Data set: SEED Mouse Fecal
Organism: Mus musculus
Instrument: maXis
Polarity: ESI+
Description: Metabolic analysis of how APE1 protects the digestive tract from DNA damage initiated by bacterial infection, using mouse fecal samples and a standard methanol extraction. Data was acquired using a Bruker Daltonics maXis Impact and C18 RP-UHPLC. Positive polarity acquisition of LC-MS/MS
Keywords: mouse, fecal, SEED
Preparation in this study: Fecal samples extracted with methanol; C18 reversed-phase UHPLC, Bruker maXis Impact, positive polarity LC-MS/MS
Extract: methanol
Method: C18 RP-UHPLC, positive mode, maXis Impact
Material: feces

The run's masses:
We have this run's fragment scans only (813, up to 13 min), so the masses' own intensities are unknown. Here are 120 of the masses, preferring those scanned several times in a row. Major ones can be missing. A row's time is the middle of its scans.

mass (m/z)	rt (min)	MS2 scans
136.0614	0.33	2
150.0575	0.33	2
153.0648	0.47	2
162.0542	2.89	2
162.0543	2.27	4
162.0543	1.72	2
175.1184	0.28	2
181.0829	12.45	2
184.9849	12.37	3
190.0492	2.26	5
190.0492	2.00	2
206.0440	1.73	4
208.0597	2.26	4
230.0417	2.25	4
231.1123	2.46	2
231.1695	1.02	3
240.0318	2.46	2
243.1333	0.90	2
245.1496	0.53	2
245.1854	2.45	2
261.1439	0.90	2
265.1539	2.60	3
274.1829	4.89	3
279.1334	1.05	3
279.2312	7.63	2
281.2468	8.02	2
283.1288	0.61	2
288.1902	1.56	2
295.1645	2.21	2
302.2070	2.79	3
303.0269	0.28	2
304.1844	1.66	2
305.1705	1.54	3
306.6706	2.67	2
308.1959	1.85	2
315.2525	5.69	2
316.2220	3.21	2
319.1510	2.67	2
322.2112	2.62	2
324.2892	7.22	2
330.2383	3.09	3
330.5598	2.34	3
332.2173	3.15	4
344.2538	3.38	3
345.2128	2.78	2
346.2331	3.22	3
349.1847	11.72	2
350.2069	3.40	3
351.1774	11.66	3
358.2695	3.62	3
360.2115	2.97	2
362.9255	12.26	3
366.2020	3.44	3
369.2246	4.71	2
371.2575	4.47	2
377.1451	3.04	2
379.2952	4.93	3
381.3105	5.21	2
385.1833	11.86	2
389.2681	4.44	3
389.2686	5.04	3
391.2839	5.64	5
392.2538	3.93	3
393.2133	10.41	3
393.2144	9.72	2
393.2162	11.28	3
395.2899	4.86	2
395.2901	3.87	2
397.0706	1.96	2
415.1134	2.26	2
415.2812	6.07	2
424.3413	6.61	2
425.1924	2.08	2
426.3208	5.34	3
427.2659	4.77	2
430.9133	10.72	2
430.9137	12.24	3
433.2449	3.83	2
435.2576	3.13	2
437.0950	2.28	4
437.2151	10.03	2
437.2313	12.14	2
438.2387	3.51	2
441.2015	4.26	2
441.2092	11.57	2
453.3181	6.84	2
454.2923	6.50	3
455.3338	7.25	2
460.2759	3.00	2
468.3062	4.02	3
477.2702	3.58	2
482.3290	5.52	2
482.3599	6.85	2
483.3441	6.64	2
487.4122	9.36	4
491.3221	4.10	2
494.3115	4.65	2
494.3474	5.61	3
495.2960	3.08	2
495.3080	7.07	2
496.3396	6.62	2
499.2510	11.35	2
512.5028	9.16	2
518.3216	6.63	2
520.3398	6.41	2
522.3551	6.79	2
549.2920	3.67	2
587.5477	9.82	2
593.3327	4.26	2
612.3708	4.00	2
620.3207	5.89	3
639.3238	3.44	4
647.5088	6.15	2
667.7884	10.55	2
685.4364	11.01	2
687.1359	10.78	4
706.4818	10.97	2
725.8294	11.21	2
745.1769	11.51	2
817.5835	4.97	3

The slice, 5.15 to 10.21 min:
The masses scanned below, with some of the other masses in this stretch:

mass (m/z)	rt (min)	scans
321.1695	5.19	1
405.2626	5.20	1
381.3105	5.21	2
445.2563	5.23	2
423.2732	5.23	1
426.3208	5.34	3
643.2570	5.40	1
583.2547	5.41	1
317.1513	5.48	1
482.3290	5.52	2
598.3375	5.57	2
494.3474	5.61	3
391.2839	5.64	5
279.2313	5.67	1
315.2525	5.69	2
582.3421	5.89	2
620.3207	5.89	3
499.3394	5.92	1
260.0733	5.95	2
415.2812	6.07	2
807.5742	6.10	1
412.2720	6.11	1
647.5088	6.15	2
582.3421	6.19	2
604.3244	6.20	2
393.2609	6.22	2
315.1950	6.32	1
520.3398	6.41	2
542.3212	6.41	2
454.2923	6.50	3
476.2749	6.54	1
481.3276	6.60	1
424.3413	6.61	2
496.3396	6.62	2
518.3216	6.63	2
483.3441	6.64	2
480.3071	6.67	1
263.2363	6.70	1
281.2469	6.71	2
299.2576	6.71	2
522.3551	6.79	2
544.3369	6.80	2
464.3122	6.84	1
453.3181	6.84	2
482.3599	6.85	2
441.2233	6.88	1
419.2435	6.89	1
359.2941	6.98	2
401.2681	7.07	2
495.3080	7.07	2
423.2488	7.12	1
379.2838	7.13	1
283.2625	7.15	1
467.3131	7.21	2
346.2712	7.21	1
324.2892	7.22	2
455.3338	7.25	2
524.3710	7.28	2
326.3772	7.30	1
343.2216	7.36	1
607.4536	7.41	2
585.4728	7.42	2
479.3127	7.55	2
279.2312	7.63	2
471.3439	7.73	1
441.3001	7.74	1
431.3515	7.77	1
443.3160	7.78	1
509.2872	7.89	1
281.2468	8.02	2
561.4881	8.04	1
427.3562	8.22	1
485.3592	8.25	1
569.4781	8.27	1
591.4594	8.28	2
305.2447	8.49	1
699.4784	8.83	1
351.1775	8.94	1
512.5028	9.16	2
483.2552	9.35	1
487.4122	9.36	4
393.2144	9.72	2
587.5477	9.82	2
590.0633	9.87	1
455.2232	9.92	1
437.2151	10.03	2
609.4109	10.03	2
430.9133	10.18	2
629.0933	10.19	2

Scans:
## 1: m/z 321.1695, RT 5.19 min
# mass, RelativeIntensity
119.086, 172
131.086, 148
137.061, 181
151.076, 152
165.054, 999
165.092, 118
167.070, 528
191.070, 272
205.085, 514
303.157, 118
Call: Ion formula probably C18H25O5+.
Assigned peaks: 131.086: C10H11+; 165.054: C9H9O3+; 167.070: C9H11O3+; 191.070: C11H11O3+; 205.085: C12H13O3+

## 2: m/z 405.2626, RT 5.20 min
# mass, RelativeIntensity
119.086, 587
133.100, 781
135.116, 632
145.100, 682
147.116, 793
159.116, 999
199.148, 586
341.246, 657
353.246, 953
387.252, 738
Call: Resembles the [M+H]+ spectrum of a known compound (COC(=O)CCC(C)C1CCC2C3CC(=O)C4CC(=O)CCC4(C)C3CCC12C, m/z 403.2843); the precursor differs by +O -CH2. That gives C24H36O5 ([M+H]+). The link is tentative.
Assigned peaks: 119.086: C9H11+; 133.100: C10H13+; 135.116: C10H15+; 147.116: C11H15+; 159.116: C12H15+; 199.148: C15H19+; 387.252: C24H35O4+ (H2O lost)

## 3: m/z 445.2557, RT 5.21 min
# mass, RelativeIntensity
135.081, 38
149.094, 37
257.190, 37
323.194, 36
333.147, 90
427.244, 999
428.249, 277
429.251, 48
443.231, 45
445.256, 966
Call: Likely formula C24H38O6 ([M+Na]+, ion C24H38NaO6+). Class: Steroids and steroid derivatives.
Assigned peaks: 427.244: C24H36NaO5+ (H2O lost); 445.256: precursor

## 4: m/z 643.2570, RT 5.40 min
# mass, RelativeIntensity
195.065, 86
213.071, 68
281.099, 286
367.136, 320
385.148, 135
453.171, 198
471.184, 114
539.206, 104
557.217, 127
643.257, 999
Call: Likely CC(O)CC(=O)OC(C)CC(=O)OC(C)CC(=O)OC(C)CC(=O)OC(C)CC(=O)OC(C)CC(=O)OC(C)CC(=O)O (C28H44O15, [M+Na]+). Class: Carboxylic acids and derivatives.
Assigned peaks: 195.065: C10H11O4+; 281.099: C12H18NaO6+; 385.148: C18H25O9+; 453.171: C20H30NaO10+; 471.184: C22H31O11+; 557.217: C24H38NaO13+ (C4H6O2 lost); 643.257: precursor
Ranked candidates for C28H44O15 [M+Na]+: 0.76 CC(O)CC(=O)OC(C)CC(=O)OC(C)CC(=O)OC(C)CC(=O)OC(C)CC(=O)OC(C)CC(=O)OC(C)CC(=O)O; 0.24 not listed

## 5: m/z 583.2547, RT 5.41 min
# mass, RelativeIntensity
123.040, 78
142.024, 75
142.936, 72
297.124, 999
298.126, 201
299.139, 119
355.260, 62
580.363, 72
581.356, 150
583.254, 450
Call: Ion formula probably C33H35N4O6+.
Assigned peaks: 123.040: C2H7N2O4+; 142.024: C4H4N3O3+; 297.124: C20H15N3+•; 299.139: C17H19N2O3+; 583.254: precursor
Ranked candidates for C33H34N4O6 [M+H]+: 0.16 C=CC1=C(C)C(=O)NC1=Cc1[nH]c(Cc2[nH]c3c(c2CCC(=O)O)C(C)C2=C(C=C)C(=O)NC2=C3)c(CCC(=O)O)c1C; 0.84 not listed

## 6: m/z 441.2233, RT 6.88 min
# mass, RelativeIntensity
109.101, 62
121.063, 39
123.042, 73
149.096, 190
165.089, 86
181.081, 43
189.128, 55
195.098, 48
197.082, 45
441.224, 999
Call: Ion formula probably C24H34NaO6+.
Assigned peaks: 109.101: C8H13+; 123.042: C5H8NaO2+; 149.096: C10H13O+; 165.089: C8H14NaO2+; 195.098: C9H16NaO3+; 441.224: precursor

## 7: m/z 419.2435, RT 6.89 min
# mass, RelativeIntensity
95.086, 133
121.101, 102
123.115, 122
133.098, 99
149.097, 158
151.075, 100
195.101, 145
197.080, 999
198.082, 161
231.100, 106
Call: Likely formula C24H34O6 ([M+H]+, ion C24H35O6+). This scan alone may not settle the call.
Assigned peaks: 121.101: C9H13+; 151.075: C9H11O2+; 195.101: C11H15O3+; 197.080: C10H13O4+; 231.100: C14H15O3+

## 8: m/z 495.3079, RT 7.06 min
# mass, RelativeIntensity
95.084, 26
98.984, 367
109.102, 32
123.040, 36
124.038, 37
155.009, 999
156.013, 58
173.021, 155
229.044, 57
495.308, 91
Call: A weak lead: LPG O-18:2, C24H47O8P, [M+H]+. This scan alone may not settle the call.
Assigned peaks: 98.984: H4O4P+; 155.009: C3H8O5P+; 173.021: C3H10O6P+; 495.308: precursor

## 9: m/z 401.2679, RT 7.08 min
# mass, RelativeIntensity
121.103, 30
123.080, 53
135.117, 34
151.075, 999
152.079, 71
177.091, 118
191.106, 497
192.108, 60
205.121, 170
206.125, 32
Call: Tentatively 11'-carboxy-gamma-tocotrienol, CC(=CCCC1(C)CCc2cc(O)c(C)c(C)c2O1)CCC=C(C)CCC(=O)O (C25H36O4, [M+H]+). Class: Prenol lipids.
Assigned peaks: 123.080: C8H11O+; 151.075: C9H11O2+; 177.091: C11H13O2+; 191.106: C12H15O2+; 205.121: C13H17O2+
Ranked candidates for C25H36O4 [M+H]+: 0.57 11'-carboxy-gamma-tocotrienol, CC(=CCCC1(C)CCc2cc(O)c(C)c(C)c2O1)CCC=C(C)CCC(=O)O; 0.43 not listed

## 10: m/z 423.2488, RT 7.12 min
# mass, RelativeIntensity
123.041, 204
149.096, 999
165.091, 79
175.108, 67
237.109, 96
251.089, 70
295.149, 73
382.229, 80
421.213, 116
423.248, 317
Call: Elutes with scan 9, and together they fit one molecule, C25H36O4, as [M+H]+ there and [M+Na]+ here. So this ion is probably C25H36NaO4+.
Assigned peaks: 123.041: C5H8NaO2+; 149.096: C10H13O+; 165.091: C10H13O2+; 175.108: C10H16NaO+; 237.109: C11H18NaO4+; 423.248: precursor

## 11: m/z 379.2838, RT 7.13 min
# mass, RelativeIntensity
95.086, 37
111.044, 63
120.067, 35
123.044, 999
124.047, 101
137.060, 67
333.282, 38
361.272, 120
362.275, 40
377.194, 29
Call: Ion formula C23H39O4+; adduct and structure open. This scan alone may not settle the call.
Assigned peaks: 111.044: C6H7O2+; 123.044: C7H7O2+; 137.060: C8H9O2+; 361.272: C23H37O3+ (H2O lost)

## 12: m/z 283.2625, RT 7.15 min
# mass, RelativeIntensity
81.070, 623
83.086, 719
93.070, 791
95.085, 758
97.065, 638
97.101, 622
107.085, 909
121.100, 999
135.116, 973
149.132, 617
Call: Likely formula C18H34O2 ([M+H]+, ion C18H35O2+).
Assigned peaks: 81.070: C6H9+; 83.086: C6H11+; 93.070: C7H9+; 95.085: C7H11+; 97.065: C6H9O+; 97.101: C7H13+; 107.085: C8H11+; 121.100: C9H13+; 135.116: C10H15+; 149.132: C11H17+

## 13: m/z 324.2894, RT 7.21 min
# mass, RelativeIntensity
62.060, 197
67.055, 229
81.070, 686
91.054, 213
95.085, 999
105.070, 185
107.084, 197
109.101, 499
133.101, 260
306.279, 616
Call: Likely formula C20H37NO2 ([M+H]+, ion C20H38NO2+).
Assigned peaks: 62.060: C2H8NO+; 81.070: C6H9+; 91.054: C7H7+; 95.085: C7H11+; 105.070: C8H9+; 107.084: C8H11+; 109.101: C8H13+; 133.101: C10H13+

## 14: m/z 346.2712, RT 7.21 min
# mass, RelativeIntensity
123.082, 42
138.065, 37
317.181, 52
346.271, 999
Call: Appears at about the same time as scan 13, and together they fit one molecule, C20H37NO2, as [M+H]+ there and [M+Na]+ here. The ion is then C20H37NNaO2+.

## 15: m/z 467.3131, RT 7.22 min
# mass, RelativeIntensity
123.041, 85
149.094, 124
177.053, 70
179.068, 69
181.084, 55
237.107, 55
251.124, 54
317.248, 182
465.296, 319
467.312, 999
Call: Ion formula probably C28H44NaO4+. Another ion of the same compound would help confirm this.

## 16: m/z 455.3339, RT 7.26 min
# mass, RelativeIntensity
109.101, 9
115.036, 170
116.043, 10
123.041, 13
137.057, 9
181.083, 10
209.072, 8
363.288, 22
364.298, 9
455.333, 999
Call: Likely formula C24H48O6 ([M+Na]+, ion C24H48NaO6+). Class: Fatty Acyls.
Assigned peaks: 109.101: C8H13+; 115.036: C3H8NaO3+; 123.041: C5H8NaO2+; 137.057: C6H10NaO2+; 181.083: C8H14NaO3+; 363.288: C23H39O3+; 455.333: precursor

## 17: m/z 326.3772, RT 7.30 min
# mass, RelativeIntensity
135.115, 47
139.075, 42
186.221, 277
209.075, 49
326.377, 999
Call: Likely Didecyl-dimethylammonium, CCCCCCCCCC[N+](C)(C)CCCCCCCCCC or a close isomer (C22H48N, [M]+). Class: Organonitrogen compounds.
Assigned peaks: 186.221: C12H28N+; 326.377: precursor

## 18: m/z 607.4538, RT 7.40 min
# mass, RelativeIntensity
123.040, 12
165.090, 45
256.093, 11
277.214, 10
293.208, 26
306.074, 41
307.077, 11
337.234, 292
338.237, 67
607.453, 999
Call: Ion formula probably C34H64NaO7+. This scan alone may not settle the call.
Assigned peaks: 165.090: C10H13O2+; 293.208: C16H30NaO3+; 337.234: C18H34NaO4+; 607.453: precursor

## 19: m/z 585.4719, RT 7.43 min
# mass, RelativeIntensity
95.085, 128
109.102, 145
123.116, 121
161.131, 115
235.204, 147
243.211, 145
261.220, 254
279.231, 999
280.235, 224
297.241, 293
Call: Ion formula probably C34H65O7+.
Assigned peaks: 95.085: C7H11+; 109.102: C8H13+; 123.116: C9H15+; 161.131: C12H17+; 235.204: C16H27O+; 243.211: C18H27+; 261.220: C18H29O+; 279.231: C18H31O2+; 297.241: C18H33O3+

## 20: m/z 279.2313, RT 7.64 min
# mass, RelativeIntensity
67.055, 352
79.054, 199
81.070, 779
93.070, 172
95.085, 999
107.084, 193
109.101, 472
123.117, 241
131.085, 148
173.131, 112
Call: Likely the lipid FA 18:3 (C18H30O2, [M+H]+).
Assigned peaks: 67.055: C5H7+; 79.054: C6H7+; 81.070: C6H9+; 93.070: C7H9+; 95.085: C7H11+; 109.101: C8H13+; 123.117: C9H15+; 131.085: C10H11+

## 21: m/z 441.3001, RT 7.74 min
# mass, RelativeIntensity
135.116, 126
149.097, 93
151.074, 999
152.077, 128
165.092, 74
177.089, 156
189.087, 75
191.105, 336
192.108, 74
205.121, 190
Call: Ion formula probably C28H41O4+. This scan alone may not settle the call.
Assigned peaks: 135.116: C10H15+; 151.074: C9H11O2+; 191.105: C12H15O2+; 205.121: C13H17O2+
Ranked candidates for C28H40O4 [M+H]+: 0.26 13'-carboxy-gamma-tocotrienol, CC(=CCCC(C)=CCCC1(C)CCc2cc(O)c(C)c(C)c2O1)CCC=C(C)C(=O)O; 0.03 CC(=CCCC(C)=CCCC1(C)CCc2c(C)c(O)cc(C)c2O1)CCC=C(C)C(=O)O; 0.71 not listed

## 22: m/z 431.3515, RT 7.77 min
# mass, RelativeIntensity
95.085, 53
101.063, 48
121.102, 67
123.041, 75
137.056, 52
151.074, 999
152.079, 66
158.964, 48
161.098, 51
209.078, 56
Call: Likely formula C28H46O3 ([M+H]+, ion C28H47O3+). Class: Prenol lipids. This scan alone may not settle the call.
Assigned peaks: 95.085: C7H11+; 151.074: C9H11O2+
Ranked candidates for C28H46O3 [M+H]+: 0.07 Cc1c(O)cc2c(c1C)OC(C)(C(=O)CCC(C)CCCC(C)CCCC(C)C)CC2 (in silico); 0.04 Cc1c(O)cc2c(c1C)OC(C)(CCCC(C)CCCC(C)CCCC(C)C)CC2=O; 0.89 not listed

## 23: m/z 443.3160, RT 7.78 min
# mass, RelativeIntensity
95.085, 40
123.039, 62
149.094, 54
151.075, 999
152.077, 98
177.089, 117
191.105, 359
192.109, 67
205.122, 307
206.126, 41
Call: Tentatively CC(=CCCC1(C)CCc2c(C)c(O)cc(C)c2O1)CCC=C(C)CCCC(C)C(=O)O or a related isomer (C28H42O4, [M+H]+). Class: Prenol lipids.
Assigned peaks: 95.085: C7H11+; 151.075: C9H11O2+; 177.089: C11H13O2+; 191.105: C12H15O2+; 205.122: C13H17O2+
Ranked candidates for C28H42O4 [M+H]+: 0.08 CC(=CCCC1(C)CCc2c(C)c(O)cc(C)c2O1)CCC=C(C)CCCC(C)C(=O)O; 0.08 COc1cc(C)c2c(c1)CCC(C)(CCC=C(C)CCC=C(C)CCCC(C)C(=O)O)O2; 0.07 CC(=CCCC1(C)CCc2cc(O)c(C)c(C)c2O1)CCC=C(C)CCCC(C)C(=O)O (in silico); 0.04 COC(=O)C(C)CCCC(C)=CCCC(C)=CCCC1(C)CCc2cc(O)cc(C)c2O1; 0.73 not listed

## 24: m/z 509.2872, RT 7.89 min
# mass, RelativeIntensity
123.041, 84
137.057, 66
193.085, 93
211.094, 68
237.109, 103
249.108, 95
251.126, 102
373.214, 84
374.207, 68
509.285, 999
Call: Ion formula probably C29H42NaO6+. Another ion of the same compound would help confirm this.
Assigned peaks: 123.041: C5H8NaO2+; 137.057: C6H10NaO2+; 193.085: C11H13O3+; 237.109: C11H18NaO4+; 249.108: C12H18NaO4+; 251.126: C14H19O4+; 373.214: C26H29O2+; 374.207: C22H30O5+•; 509.285: precursor

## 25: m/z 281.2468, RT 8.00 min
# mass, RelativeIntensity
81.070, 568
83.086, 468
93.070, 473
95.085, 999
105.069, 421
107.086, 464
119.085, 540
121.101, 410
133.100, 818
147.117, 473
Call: A weak lead: FA 18:1;O, C18H34O3, [M+H-H2O]+.
Assigned peaks: 81.070: C6H9+; 83.086: C6H11+; 93.070: C7H9+; 95.085: C7H11+; 105.069: C8H9+; 107.086: C8H11+; 119.085: C9H11+; 121.101: C9H13+; 133.100: C10H13+; 147.117: C11H15+

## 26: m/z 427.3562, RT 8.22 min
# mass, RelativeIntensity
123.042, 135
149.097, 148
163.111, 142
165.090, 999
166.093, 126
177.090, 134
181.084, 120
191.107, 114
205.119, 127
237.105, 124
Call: Likely formula C29H46O2 ([M+H]+, ion C29H47O2+). Class: Prenol lipids.
Assigned peaks: 163.111: C11H15O+; 165.090: C10H13O2+; 177.090: C11H13O2+
Ranked candidates for C29H46O2 [M+H]+: 0.15 CC(C)=CCCC(C)=CCCC(C)CCCC1(C)CCc2c(C)c(O)c(C)c(C)c2O1; 0.10 Cc1c(C)c2c(c(C)c1O)CCC(C)(CCCC(C)CC=CC(C)C=CCC(C)C)O2; 0.03 CC(C)=CCCC(C)CCCC(C)=CCCC1(C)CCc2c(C)c(O)c(C)c(C)c2O1 (in silico); 0.72 not listed

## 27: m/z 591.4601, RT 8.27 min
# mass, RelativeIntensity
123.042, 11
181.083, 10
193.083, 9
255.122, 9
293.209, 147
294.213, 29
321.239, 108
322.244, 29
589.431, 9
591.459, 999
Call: Ion formula probably C34H64NaO6+. This scan alone may not settle the call.
Assigned peaks: 123.042: C5H8NaO2+; 181.083: C8H14NaO3+; 193.083: C9H14NaO3+; 255.122: C13H19O5+; 293.209: C16H30NaO3+; 321.239: C18H34NaO3+; 591.459: precursor
Ranked candidates for C34H64O6 [M+Na]+: 0.10 4,7-di(nonanoyloxy)heptyl nonanoate, CCCCCCCCC(=O)OCCCC(CCCOC(=O)CCCCCCCC)OC(=O)CCCCCCCC; 0.90 not listed

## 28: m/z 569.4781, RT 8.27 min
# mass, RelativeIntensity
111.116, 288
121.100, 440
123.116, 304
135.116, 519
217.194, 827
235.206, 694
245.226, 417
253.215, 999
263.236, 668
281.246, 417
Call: Ion formula probably C34H65O6+. Another ion of the same compound would help confirm this.
Assigned peaks: 111.116: C8H15+; 121.100: C9H13+; 123.116: C9H15+; 135.116: C10H15+; 217.194: C16H25+; 245.226: C18H29+; 253.215: C16H29O2+; 263.236: C18H31O+; 281.246: C18H33O2+

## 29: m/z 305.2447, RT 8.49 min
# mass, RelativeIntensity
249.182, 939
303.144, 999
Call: Ion formula C18H34NaO2+; adduct and structure open. Another ion of the same compound would help confirm this.

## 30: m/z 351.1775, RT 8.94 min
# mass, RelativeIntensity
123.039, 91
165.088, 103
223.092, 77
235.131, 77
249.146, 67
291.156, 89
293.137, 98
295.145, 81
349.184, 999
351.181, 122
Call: Ion formula probably C17H28NaO6+. The call may need more than this one scan. Much of the strong signal is not assigned to this ion.

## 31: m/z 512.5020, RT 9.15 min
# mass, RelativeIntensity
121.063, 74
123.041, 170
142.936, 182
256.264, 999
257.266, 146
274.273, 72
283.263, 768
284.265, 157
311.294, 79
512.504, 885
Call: Ion formula probably C32H66NO3+. This scan alone may not settle the call.

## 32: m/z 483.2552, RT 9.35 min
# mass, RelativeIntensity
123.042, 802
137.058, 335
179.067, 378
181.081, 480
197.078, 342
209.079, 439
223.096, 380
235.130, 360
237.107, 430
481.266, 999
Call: Ion formula probably C23H40NaO9+. This scan alone may not settle the call.
Assigned peaks: 123.042: C5H8NaO2+; 137.058: C6H10NaO2+; 179.067: C8H12NaO3+; 197.078: C8H14NaO4+; 223.096: C12H15O4+; 235.130: C12H20NaO3+

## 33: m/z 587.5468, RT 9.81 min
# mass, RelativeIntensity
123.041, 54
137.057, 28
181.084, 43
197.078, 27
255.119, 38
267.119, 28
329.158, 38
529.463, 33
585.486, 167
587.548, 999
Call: Ion formula C36H72N2NaO2+; adduct and structure open. Another ion of the same compound would help confirm this.

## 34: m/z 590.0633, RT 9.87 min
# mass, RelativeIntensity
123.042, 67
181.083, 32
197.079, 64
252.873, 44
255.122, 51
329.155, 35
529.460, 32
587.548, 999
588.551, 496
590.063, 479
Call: Reads as inorganic or metal-containing ion. This scan alone may not settle the call.

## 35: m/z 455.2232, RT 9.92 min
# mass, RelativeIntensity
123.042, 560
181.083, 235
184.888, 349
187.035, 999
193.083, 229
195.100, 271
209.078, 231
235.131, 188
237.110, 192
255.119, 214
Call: Likely formula C21H36O9 ([M+Na]+, ion C21H36NaO9+).
Assigned peaks: 123.042: C5H8NaO2+; 181.083: C8H14NaO3+; 193.083: C9H14NaO3+; 195.100: C11H15O3+; 209.078: C9H14NaO4+; 235.131: C14H19O3+; 255.119: C11H20NaO5+

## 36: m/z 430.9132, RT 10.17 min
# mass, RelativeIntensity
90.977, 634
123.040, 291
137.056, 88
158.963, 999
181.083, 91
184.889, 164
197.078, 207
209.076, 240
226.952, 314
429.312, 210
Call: Reads as salt cluster ion. This scan alone may not settle the call.

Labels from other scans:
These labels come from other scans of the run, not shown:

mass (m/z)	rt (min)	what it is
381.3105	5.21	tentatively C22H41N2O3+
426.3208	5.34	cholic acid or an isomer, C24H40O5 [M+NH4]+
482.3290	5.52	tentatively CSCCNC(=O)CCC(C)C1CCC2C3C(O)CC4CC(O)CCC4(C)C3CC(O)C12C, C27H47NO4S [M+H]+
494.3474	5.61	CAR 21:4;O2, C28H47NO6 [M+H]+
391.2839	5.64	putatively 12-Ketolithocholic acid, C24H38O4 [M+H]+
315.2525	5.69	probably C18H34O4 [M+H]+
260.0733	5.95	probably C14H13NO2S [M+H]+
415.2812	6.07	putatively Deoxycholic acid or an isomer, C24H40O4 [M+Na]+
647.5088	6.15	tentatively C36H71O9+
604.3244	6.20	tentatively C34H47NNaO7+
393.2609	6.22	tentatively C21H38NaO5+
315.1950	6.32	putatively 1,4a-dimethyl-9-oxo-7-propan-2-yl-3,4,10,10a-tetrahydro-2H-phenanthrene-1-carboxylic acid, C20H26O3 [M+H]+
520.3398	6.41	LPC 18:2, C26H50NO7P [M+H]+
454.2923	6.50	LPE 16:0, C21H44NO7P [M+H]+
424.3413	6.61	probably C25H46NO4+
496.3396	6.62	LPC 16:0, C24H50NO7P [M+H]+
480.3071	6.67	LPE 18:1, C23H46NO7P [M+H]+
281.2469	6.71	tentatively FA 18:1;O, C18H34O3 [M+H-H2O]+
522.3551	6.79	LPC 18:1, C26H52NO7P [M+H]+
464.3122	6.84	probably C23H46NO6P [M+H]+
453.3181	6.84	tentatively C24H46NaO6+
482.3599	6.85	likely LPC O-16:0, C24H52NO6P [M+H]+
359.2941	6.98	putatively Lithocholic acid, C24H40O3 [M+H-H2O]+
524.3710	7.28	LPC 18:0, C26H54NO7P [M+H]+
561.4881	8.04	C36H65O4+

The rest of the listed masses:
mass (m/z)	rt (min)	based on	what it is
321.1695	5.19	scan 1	tentatively C18H25O5+
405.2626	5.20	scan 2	probably C24H36O5 [M+H]+
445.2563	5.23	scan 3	probably C24H38O6 [M+Na]+
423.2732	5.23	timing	probably [M+H]+ of the molecule that gives 445.2563 (C24H38O6)
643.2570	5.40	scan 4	likely CC(O)CC(=O)OC(C)CC(=O)OC(C)CC(=O)OC(C)CC(=O)OC(C)CC(=O)OC(C)CC(=O)OC(C)CC(=O)O, C28H44O15 [M+Na]+, usually a lab contaminant
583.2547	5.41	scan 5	tentatively C33H35N4O6+
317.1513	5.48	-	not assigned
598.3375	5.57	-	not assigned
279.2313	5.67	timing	probably [M+H-2H2O]+ of the molecule that gives 315.2525 (C18H34O4)
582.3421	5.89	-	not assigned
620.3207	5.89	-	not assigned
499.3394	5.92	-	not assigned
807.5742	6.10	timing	probably [2M+Na]+ of the molecule that gives 415.2812 (putatively Deoxycholic acid or an isomer)
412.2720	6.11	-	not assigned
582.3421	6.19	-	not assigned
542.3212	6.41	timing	probably [M+Na]+ of the molecule that gives 520.3398 (LPC 18:2)
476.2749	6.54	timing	probably [M+Na]+ of the molecule that gives 454.2923 (LPE 16:0)
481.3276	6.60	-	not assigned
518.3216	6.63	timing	probably [M+Na]+ of the molecule that gives 496.3396 (LPC 16:0)
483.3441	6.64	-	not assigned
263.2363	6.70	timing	probably [M+H-2H2O]+ of the molecule that gives 281.2469 (tentatively FA 18:1;O)
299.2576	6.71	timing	probably [M+H]+ of the molecule that gives 281.2469 (tentatively FA 18:1;O)
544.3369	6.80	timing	probably [M+Na]+ of the molecule that gives 522.3551 (LPC 18:1)
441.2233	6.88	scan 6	tentatively C24H34NaO6+
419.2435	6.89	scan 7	probably C24H34O6 [M+H]+
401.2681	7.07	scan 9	tentatively 11'-carboxy-gamma-tocotrienol, C25H36O4 [M+H]+
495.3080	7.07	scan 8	tentatively LPG O-18:2, C24H47O8P [M+H]+
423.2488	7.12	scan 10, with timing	probably [M+Na]+ of the molecule that gives 401.2681 (tentatively 11'-carboxy-gamma-tocotrienol)
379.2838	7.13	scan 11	probably C23H39O4+
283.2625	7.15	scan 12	probably C18H34O2 [M+H]+
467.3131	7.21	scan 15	tentatively C28H44NaO4+
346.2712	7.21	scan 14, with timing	probably [M+Na]+ of the molecule that gives 324.2892 (C20H37NO2)
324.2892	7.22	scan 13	probably C20H37NO2 [M+H]+
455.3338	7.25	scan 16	probably C24H48O6 [M+Na]+
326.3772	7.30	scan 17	likely Didecyl-dimethylammonium or an isomer, C22H48N [M]+, usually a lab contaminant
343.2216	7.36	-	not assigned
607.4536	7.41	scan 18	tentatively C34H64NaO7+
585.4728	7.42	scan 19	tentatively C34H65O7+
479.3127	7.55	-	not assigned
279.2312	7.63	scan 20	likely FA 18:3, C18H30O2 [M+H]+
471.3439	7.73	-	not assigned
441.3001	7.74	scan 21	tentatively C28H41O4+
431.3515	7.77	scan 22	probably C28H46O3 [M+H]+
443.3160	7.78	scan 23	tentatively CC(=CCCC1(C)CCc2c(C)c(O)cc(C)c2O1)CCC=C(C)CCCC(C)C(=O)O or an isomer, C28H42O4 [M+H]+
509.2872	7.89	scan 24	tentatively C29H42NaO6+
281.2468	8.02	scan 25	tentatively FA 18:1;O, C18H34O3 [M+H-H2O]+
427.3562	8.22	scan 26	probably C29H46O2 [M+H]+
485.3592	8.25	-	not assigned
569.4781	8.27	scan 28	tentatively C34H65O6+
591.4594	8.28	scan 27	tentatively C34H64NaO6+
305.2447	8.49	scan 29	probably C18H34NaO2+
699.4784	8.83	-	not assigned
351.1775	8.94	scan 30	tentatively C17H28NaO6+ (the spectrum may be mixed)
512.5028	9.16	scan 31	tentatively C32H66NO3+
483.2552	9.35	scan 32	tentatively C23H40NaO9+
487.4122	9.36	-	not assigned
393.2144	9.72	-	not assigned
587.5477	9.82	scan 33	probably C36H72N2NaO2+
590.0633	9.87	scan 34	probably an inorganic or metal-containing ion
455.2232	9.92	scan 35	probably C21H36O9 [M+Na]+
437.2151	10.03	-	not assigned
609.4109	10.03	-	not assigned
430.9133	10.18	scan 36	probably a salt cluster ion
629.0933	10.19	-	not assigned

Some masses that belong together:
- At 5.23 min, 2 masses probably come from one molecule, C24H38O6: 445.2563 [M+Na]+ and 423.2732 [M+H]+.
- At 5.69 min, 2 masses probably come from one molecule, C18H34O4: 315.2525 [M+H]+ and 279.2313 [M+H-2H2O]+.
- At 6.07 min, 2 masses probably come from one molecule, putatively Deoxycholic acid or an isomer (C24H40O4): 415.2812 [M+Na]+ and 807.5742 [2M+Na]+.
- At 6.41 min, 2 masses probably come from one molecule, LPC 18:2 (C26H50NO7P): 520.3398 [M+H]+ and 542.3212 [M+Na]+.
- At 6.50 min, 2 masses probably come from one molecule, LPE 16:0 (C21H44NO7P): 454.2923 [M+H]+ and 476.2749 [M+Na]+.
- At 6.62 min, 2 masses probably come from one molecule, LPC 16:0 (C24H50NO7P): 496.3396 [M+H]+ and 518.3216 [M+Na]+.
- At 6.71 min, 3 masses probably come from one molecule, tentatively FA 18:1;O (C18H34O3): 281.2469 [M+H-H2O]+, 299.2576 [M+H]+ and 263.2363 [M+H-2H2O]+.
- At 6.79 min, 2 masses probably come from one molecule, LPC 18:1 (C26H52NO7P): 522.3551 [M+H]+ and 544.3369 [M+Na]+.
- At 7.07 min, 2 masses probably come from one molecule, tentatively 11'-carboxy-gamma-tocotrienol (C25H36O4): 401.2681 [M+H]+ and 423.2488 [M+Na]+.
- At 7.22 min, 2 masses probably come from one molecule, C20H37NO2: 324.2892 [M+H]+ and 346.2712 [M+Na]+.